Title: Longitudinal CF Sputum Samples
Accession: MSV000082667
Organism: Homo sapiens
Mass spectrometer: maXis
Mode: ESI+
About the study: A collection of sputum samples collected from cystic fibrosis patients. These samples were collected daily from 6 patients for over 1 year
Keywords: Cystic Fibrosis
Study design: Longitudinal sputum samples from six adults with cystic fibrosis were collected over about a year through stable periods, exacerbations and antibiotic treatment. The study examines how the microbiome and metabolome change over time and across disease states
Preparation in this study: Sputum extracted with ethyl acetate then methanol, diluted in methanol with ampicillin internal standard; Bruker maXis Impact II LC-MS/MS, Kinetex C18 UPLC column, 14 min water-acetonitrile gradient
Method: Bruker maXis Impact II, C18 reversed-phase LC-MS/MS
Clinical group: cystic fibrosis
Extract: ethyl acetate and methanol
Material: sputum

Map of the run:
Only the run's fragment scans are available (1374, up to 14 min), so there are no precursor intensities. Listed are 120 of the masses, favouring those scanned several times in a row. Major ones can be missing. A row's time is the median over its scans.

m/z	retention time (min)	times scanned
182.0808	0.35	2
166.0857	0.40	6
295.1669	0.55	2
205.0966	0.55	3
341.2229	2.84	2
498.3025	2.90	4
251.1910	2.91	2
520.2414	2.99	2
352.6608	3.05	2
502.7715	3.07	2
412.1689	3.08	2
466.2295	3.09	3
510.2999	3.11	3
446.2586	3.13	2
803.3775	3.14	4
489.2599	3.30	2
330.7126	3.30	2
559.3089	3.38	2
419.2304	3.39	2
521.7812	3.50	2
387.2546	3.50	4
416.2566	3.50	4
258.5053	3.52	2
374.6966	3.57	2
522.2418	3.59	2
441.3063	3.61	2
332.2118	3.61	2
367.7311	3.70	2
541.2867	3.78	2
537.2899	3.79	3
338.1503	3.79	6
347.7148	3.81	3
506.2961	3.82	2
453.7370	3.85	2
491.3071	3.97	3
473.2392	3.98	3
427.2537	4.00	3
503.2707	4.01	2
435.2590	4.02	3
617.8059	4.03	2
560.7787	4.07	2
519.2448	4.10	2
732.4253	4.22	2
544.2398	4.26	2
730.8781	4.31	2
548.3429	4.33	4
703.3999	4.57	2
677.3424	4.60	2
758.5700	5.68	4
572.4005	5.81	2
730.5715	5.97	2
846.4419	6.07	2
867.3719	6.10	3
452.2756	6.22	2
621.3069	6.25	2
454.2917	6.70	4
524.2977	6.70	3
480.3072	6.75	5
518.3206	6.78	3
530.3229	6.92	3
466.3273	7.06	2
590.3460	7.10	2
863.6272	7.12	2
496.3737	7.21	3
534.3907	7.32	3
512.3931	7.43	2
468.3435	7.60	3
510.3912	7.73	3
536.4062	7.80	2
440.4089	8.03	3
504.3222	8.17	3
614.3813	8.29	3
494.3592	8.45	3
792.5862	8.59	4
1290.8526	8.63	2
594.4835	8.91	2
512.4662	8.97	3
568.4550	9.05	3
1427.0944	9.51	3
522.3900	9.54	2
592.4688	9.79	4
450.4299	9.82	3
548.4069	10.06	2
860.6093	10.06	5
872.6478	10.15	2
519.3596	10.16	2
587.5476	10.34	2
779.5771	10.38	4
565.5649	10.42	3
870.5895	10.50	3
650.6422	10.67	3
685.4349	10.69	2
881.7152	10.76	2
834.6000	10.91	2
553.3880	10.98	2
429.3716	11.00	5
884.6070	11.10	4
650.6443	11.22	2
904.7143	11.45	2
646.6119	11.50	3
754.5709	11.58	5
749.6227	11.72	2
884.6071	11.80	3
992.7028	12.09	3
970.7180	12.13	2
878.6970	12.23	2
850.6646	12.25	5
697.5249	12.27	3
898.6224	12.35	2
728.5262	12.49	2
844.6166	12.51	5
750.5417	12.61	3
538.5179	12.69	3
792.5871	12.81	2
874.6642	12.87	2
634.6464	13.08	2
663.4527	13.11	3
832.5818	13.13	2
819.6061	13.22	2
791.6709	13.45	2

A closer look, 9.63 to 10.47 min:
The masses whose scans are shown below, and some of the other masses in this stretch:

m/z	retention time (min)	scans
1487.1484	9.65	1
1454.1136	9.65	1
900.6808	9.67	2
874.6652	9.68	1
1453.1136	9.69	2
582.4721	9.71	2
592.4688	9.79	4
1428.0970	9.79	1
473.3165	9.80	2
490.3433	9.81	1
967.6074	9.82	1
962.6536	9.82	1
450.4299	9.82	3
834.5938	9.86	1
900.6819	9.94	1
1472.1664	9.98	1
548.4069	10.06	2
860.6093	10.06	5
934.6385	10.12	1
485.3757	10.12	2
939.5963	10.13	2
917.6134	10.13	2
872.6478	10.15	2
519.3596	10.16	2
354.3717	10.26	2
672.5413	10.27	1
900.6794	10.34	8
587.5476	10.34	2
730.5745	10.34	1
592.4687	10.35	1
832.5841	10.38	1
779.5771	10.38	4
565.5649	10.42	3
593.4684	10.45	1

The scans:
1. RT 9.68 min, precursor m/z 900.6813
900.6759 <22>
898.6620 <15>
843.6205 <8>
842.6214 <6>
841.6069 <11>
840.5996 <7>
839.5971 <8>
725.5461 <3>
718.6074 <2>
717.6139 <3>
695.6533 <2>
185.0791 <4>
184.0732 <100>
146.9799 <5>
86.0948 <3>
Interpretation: Tentatively the lipid PC O-46:8 (C54H94NO7P, [M+H]+). A better scan would help confirm this.
Peak formulas, by exact mass:
841.6069 C51H86O7P+ (loss of C3H9N)
843.6205 C51H88O7P+ (loss of C3H7N)
900.6759 C54H95NO7P+ precursor

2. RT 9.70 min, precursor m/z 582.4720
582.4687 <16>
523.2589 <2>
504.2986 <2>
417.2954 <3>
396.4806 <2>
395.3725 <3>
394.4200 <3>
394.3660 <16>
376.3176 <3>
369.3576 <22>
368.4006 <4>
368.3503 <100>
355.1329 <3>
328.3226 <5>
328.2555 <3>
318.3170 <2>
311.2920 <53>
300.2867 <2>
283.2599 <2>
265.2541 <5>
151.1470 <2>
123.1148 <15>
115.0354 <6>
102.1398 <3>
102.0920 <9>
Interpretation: Ion formula C34H64NO6+; adduct and structure open. A better scan would help confirm this.
Peak formulas, by exact mass:
102.0920 C5H12NO+
368.3503 C23H46NO2+
394.3660 C25H48NO2+ (loss of C9H16O4)
582.4687 C34H64NO6+ precursor

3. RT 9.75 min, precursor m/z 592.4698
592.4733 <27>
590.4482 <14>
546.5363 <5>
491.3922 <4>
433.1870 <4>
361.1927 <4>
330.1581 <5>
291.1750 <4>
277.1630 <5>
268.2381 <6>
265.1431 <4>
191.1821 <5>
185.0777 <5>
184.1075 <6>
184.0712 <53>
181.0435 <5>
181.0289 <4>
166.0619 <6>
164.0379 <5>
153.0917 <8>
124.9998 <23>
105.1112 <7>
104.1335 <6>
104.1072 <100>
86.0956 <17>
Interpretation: Tentatively the lipid LPC O-24:1 (C32H66NO6P, [M+H]+). A better scan would help confirm this.
Peak formulas, by exact mass:
86.0956 C5H12N+
104.1072 C5H14NO+
124.9998 C2H6O4P+
166.0619 C5H13NO3P+
592.4733 C32H67NO6P+ precursor

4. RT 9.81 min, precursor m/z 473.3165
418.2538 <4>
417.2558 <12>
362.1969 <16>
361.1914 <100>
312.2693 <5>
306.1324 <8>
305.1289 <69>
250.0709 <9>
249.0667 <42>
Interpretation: C29H46O3P+; most likely C29H45O3P as [M+H]+. No structure assigned. Likely class: Benzene and substituted derivatives.
Peak formulas, by exact mass:
249.0667 C13H14O3P+
305.1289 C17H22O3P+ (loss of C12H24)
361.1914 C21H30O3P+ (loss of C8H16)
Ranked candidates for C29H45O3P [M+H]+:
0.25 CC(C)(C)c1ccc(OP(C)(=O)Oc2ccc(C(C)(C)C)cc2C(C)(C)C)c(C(C)(C)C)c1
0.14 bis(2,4-ditert-butylphenyl) methyl phosphite, COP(Oc1ccc(C(C)(C)C)cc1C(C)(C)C)Oc1ccc(C(C)(C)C)cc1C(C)(C)C
0.11 Cc1cc(C(C)(C)C)c(OP(O)Oc2ccc(C(C)(C)C)cc2C(C)(C)C)c(C(C)(C)C)c1
0.50 not listed

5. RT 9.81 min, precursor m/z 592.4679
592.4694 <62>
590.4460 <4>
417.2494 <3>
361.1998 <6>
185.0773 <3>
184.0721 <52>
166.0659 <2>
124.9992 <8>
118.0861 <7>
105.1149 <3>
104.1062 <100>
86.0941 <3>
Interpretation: C32H66NO6P, [M+H]+: LPC O-24:1 or an isomer (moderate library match). Belongs to ether lysophosphatidylcholine.
Peak formulas, by exact mass:
104.1062 C5H14NO+
124.9992 C2H6O4P+
592.4694 C32H67NO6P+ precursor

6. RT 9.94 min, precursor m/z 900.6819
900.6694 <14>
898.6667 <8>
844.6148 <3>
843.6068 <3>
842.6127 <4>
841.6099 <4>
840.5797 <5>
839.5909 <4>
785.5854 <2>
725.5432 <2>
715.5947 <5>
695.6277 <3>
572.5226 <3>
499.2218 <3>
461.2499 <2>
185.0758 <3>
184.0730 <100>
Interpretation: Best ion formula, uncertain: C54H95NO7P+. A better scan would help confirm this.

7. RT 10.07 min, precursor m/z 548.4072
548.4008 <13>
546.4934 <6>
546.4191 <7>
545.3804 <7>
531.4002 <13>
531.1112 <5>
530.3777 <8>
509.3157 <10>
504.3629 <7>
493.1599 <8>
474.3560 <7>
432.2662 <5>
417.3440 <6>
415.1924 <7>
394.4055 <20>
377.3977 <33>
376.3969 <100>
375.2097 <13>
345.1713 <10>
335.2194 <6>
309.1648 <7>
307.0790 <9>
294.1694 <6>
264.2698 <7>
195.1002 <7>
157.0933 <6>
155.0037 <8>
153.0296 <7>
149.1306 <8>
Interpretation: Best ion formula, uncertain: C29H59NO6P+. A better scan would help confirm this.

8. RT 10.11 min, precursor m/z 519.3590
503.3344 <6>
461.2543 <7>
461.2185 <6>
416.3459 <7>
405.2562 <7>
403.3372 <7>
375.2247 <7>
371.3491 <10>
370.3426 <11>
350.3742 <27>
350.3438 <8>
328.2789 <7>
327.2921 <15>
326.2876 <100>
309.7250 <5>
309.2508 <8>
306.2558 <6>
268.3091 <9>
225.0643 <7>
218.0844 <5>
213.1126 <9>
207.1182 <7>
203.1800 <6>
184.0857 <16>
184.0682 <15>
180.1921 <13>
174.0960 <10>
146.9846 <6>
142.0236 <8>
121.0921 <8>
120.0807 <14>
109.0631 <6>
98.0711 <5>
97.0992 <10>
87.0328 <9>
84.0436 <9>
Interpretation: C30H51N2O3S+; most likely C30H50N2O3S as [M+H]+. No structure assigned. A better scan would help confirm this.
Peak formulas, by exact mass:
84.0436 C4H6NO+
120.0807 C8H10N+
146.9846 C3H3N2O3S+
218.0844 C9H16NO3S+
326.2876 C20H40NS+ (loss of C10H11NO3)
403.3372 C27H47S+ (loss of C3H4N2O3)
405.2562 C23H37N2O2S+ (loss of C7H14O)
Ranked candidates for C30H50N2O3S [M+H]+:
0.17 CCCCCCCCC=CCCCCCCCCNC(CS)C(=O)NC(Cc1ccccc1)C(=O)O (in silico)
0.83 not listed

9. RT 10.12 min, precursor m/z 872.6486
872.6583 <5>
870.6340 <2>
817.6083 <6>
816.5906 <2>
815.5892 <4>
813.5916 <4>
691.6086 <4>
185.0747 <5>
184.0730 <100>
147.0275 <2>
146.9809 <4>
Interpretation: Best ion formula, uncertain: C52H91NO7P+. A better scan would help confirm this.
Peak formulas, by exact mass:
817.6083 C49H86O7P+ (loss of C3H5N)
872.6583 C52H91NO7P+ precursor

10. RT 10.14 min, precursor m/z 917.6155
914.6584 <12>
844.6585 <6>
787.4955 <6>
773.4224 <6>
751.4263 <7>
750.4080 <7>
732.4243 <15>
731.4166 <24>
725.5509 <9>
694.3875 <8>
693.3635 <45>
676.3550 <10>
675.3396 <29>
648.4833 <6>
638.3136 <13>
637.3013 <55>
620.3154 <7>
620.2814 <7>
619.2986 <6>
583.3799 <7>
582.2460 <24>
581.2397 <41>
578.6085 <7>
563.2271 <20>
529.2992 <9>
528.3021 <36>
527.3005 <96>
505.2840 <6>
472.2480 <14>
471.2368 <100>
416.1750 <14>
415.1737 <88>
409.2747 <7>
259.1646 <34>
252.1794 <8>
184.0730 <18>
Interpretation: Tentatively CC(C)(C)c1cc(CCC(=O)OCC(CO)(COC(=O)CCc2cc(C(C)(C)C)c(O)c(C(C)(C)C)c2)COC(=O)CCc2cc(C(C)(C)C)c(O)c(C(C)(C)C)c2)cc(C(C)(C)C)c1O (C56H84O10, [M+H]+). A better scan would help confirm this.
Peak formulas, by exact mass:
415.1737 C23H27O7+
471.2368 C27H35O7+
527.3005 C31H43O7+
529.2992 C27H45O10+
563.2271 C32H35O9+
582.2460 C32H38O10+•
637.3013 C36H45O10+
693.3635 C40H53O10+
725.5509 C49H73O4+ (loss of C7H12O6)
Ranked candidates for C56H84O10 [M+H]+:
0.67 CC(C)(C)c1cc(CCC(=O)OCC(CO)(COC(=O)CCc2cc(C(C)(C)C)c(O)c(C(C)(C)C)c2)COC(=O)CCc2cc(C(C)(C)C)c(O)c(C(C)(C)C)c2)cc(C(C)(C)C)c1O
0.33 not listed

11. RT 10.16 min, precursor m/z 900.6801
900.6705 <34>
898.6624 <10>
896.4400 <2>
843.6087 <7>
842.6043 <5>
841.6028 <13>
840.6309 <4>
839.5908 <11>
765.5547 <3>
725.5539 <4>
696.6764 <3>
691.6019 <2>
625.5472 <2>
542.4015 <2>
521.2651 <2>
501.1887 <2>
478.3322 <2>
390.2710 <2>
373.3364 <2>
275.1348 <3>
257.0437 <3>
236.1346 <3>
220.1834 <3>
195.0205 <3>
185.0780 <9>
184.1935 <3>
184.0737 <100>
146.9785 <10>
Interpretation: Best ion formula, uncertain: C54H95NO7P+. A better scan would help confirm this.

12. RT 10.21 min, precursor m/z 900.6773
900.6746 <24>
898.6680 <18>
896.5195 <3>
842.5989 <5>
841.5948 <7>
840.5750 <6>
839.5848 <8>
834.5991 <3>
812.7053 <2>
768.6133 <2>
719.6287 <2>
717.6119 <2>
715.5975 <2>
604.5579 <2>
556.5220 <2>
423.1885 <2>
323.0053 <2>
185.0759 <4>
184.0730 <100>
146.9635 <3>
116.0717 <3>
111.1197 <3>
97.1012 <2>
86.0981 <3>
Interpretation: Tentatively the lipid PC O-46:8 (C54H94NO7P, [M+H]+).

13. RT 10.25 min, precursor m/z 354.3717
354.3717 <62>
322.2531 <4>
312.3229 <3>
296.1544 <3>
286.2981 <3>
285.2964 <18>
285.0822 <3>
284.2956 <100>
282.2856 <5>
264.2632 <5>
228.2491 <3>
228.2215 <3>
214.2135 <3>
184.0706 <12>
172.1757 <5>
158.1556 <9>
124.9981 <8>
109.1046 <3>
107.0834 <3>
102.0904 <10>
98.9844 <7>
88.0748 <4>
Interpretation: Ion formula C23H48NO+; adduct and structure open. A better scan would help confirm this.

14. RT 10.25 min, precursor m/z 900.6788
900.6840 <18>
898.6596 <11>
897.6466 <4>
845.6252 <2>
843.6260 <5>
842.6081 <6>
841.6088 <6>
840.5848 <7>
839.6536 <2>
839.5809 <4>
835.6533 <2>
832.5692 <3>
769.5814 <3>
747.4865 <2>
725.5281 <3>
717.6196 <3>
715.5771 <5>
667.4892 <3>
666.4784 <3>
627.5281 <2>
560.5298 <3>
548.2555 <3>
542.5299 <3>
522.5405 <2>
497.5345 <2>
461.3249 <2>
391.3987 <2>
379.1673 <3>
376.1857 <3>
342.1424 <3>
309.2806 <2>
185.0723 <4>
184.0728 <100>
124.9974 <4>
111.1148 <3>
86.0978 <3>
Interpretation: Best ion formula, uncertain: C54H95NO7P+. A better scan would help confirm this.
Peak formulas, by exact mass:
715.5771 C45H80O4P+ (loss of C9H15NO3)
841.6088 C51H86O7P+ (loss of C3H9N)
900.6840 C54H95NO7P+ precursor

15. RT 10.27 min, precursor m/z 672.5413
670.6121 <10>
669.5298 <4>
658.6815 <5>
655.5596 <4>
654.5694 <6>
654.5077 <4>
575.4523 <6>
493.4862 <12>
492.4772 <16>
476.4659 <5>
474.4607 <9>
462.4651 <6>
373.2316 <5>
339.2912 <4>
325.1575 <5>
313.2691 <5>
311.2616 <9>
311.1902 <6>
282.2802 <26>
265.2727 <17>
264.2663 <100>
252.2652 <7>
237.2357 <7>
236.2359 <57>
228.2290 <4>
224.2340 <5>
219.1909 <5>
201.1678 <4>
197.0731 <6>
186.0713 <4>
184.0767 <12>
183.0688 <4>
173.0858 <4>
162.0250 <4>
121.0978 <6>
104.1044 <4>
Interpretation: hexosylceramide; HexCer 32:1;O2; C38H73NO8; [M+H]+.
Peak formulas, by exact mass:
236.2359 C16H30N+
462.4651 C31H60NO+
492.4772 C32H62NO2+ (loss of C6H12O6)

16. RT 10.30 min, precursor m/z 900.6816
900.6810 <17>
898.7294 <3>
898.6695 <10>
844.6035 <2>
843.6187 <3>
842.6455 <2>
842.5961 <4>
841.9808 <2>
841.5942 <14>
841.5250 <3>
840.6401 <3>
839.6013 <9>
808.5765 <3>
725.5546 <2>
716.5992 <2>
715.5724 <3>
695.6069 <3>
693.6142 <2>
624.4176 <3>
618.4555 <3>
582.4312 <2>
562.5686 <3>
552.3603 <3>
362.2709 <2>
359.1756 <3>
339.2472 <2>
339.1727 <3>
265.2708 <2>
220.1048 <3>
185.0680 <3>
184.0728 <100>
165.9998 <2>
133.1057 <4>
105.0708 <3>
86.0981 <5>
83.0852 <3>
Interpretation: Best ion formula, uncertain: C54H95NO7P+. Likely class: Glycerophospholipids.

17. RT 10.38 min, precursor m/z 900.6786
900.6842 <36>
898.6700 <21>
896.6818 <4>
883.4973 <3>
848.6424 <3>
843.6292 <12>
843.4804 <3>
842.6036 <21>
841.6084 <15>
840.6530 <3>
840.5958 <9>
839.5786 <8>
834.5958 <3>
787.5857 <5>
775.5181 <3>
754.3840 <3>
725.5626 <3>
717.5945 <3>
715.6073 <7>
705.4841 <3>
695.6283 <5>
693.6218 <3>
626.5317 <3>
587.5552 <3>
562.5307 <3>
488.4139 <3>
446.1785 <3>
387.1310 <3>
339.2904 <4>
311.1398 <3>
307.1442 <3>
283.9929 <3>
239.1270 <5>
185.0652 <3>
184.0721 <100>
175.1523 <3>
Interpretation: Tentatively the lipid PC O-46:8 (C54H94NO7P, [M+H]+). A better scan would help confirm this.
Peak formulas, by exact mass:
239.1270 C13H19O4+
841.6084 C51H86O7P+ (loss of C3H9N)
842.6036 C50H85NO7P+ (loss of C4H10)
900.6842 C54H95NO7P+ precursor

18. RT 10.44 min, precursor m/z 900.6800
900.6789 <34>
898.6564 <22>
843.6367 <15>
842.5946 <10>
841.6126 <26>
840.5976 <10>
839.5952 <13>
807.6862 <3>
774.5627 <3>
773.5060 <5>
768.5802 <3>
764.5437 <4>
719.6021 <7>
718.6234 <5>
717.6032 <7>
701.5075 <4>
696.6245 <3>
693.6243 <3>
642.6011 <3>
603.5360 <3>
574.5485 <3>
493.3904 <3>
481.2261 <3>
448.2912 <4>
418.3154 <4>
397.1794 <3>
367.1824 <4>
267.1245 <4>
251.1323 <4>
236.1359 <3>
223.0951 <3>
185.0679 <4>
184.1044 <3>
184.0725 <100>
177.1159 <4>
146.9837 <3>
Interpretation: Tentatively the lipid PC O-46:8 (C54H94NO7P, [M+H]+). A better scan would help confirm this.
Peak formulas, by exact mass:
718.6234 C45H85NO3P+ (loss of C9H10O4)
900.6789 C54H95NO7P+ precursor

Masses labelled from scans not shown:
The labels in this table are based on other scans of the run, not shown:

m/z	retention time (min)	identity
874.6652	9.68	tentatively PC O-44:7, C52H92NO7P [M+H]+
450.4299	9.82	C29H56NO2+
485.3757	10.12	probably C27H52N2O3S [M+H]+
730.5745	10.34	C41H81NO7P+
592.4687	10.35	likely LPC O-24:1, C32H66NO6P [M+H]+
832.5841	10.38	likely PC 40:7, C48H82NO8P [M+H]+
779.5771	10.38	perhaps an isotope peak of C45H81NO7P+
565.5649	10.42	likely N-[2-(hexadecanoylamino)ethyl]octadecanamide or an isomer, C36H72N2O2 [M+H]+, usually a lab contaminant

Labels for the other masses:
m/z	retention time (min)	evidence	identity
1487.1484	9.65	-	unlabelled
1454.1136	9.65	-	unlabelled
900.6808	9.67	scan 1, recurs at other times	tentatively PC O-46:8, C54H94NO7P [M+H]+ (perhaps background, or a peak's tail)
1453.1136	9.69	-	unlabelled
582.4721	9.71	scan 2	probably C34H64NO6+
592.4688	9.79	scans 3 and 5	tentatively LPC O-24:1, C32H66NO6P [M+H]+
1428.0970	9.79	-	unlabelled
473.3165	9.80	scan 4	probably C29H45O3P [M+H]+
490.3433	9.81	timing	probably [M+NH4]+ of the molecule that gives 473.3165 (C29H45O3P)
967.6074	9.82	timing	probably [2M+Na]+ of the molecule that gives 473.3165 (C29H45O3P)
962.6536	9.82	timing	probably [2M+NH4]+ of the molecule that gives 473.3165 (C29H45O3P)
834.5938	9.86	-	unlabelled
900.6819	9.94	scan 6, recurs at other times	tentatively C54H95NO7P+ (perhaps background, or a peak's tail)
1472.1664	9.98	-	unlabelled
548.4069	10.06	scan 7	tentatively C29H59NO6P+
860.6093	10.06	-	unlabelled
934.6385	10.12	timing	probably [M+NH4]+ of the molecule that gives 917.6134 (C56H84O10), usually a lab contaminant
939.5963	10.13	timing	probably [M+Na]+ of the molecule that gives 917.6134 (C56H84O10), usually a lab contaminant
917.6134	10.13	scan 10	tentatively CC(C)(C)c1cc(CCC(=O)OCC(CO)(COC(=O)CCc2cc(C(C)(C)C)c(O)c(C(C)(C)C)c2)COC(=O)CCc2cc(C(C)(C)C)c(O)c(C(C)(C)C)c2)cc(C(C)(C)C)c1O, C56H84O10 [M+H]+, usually a lab contaminant
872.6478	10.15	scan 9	tentatively C52H91NO7P+
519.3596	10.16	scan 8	probably C30H50N2O3S [M+H]+
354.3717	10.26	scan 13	probably C23H48NO+
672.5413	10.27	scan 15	HexCer 32:1;O2, C38H73NO8 [M+H]+
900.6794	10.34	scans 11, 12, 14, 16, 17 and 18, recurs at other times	tentatively PC O-46:8, C54H94NO7P [M+H]+ (perhaps background, or a peak's tail)
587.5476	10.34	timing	probably [M+Na]+ of the molecule that gives 565.5649 (likely N-[2-(hexadecanoylamino)ethyl]octadecanamide or an isomer), usually a lab contaminant
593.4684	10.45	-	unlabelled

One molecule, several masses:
- At 9.80 min, 4 masses probably come from one molecule, C29H45O3P: 473.3165 [M+H]+, 490.3433 [M+NH4]+, 967.6074 [2M+Na]+ and 962.6536 [2M+NH4]+.
- At 10.13 min, 3 masses probably come from one molecule, tentatively CC(C)(C)c1cc(CCC(=O)OCC(CO)(COC(=O)CCc2cc(C(C)(C)C)c(O)c(C(C)(C)C)c2)COC(=O)CCc2cc(C(C)(C)C)c(O)c(C(C)(C)C)c2)cc(C(C)(C)C)c1O (C56H84O10), usually a lab contaminant: 917.6134 [M+H]+, 939.5963 [M+Na]+ and 934.6385 [M+NH4]+.
- At 10.42 min, 2 masses probably come from one molecule, likely N-[2-(hexadecanoylamino)ethyl]octadecanamide or an isomer (C36H72N2O2), usually a lab contaminant: 565.5649 [M+H]+ and 587.5476 [M+Na]+.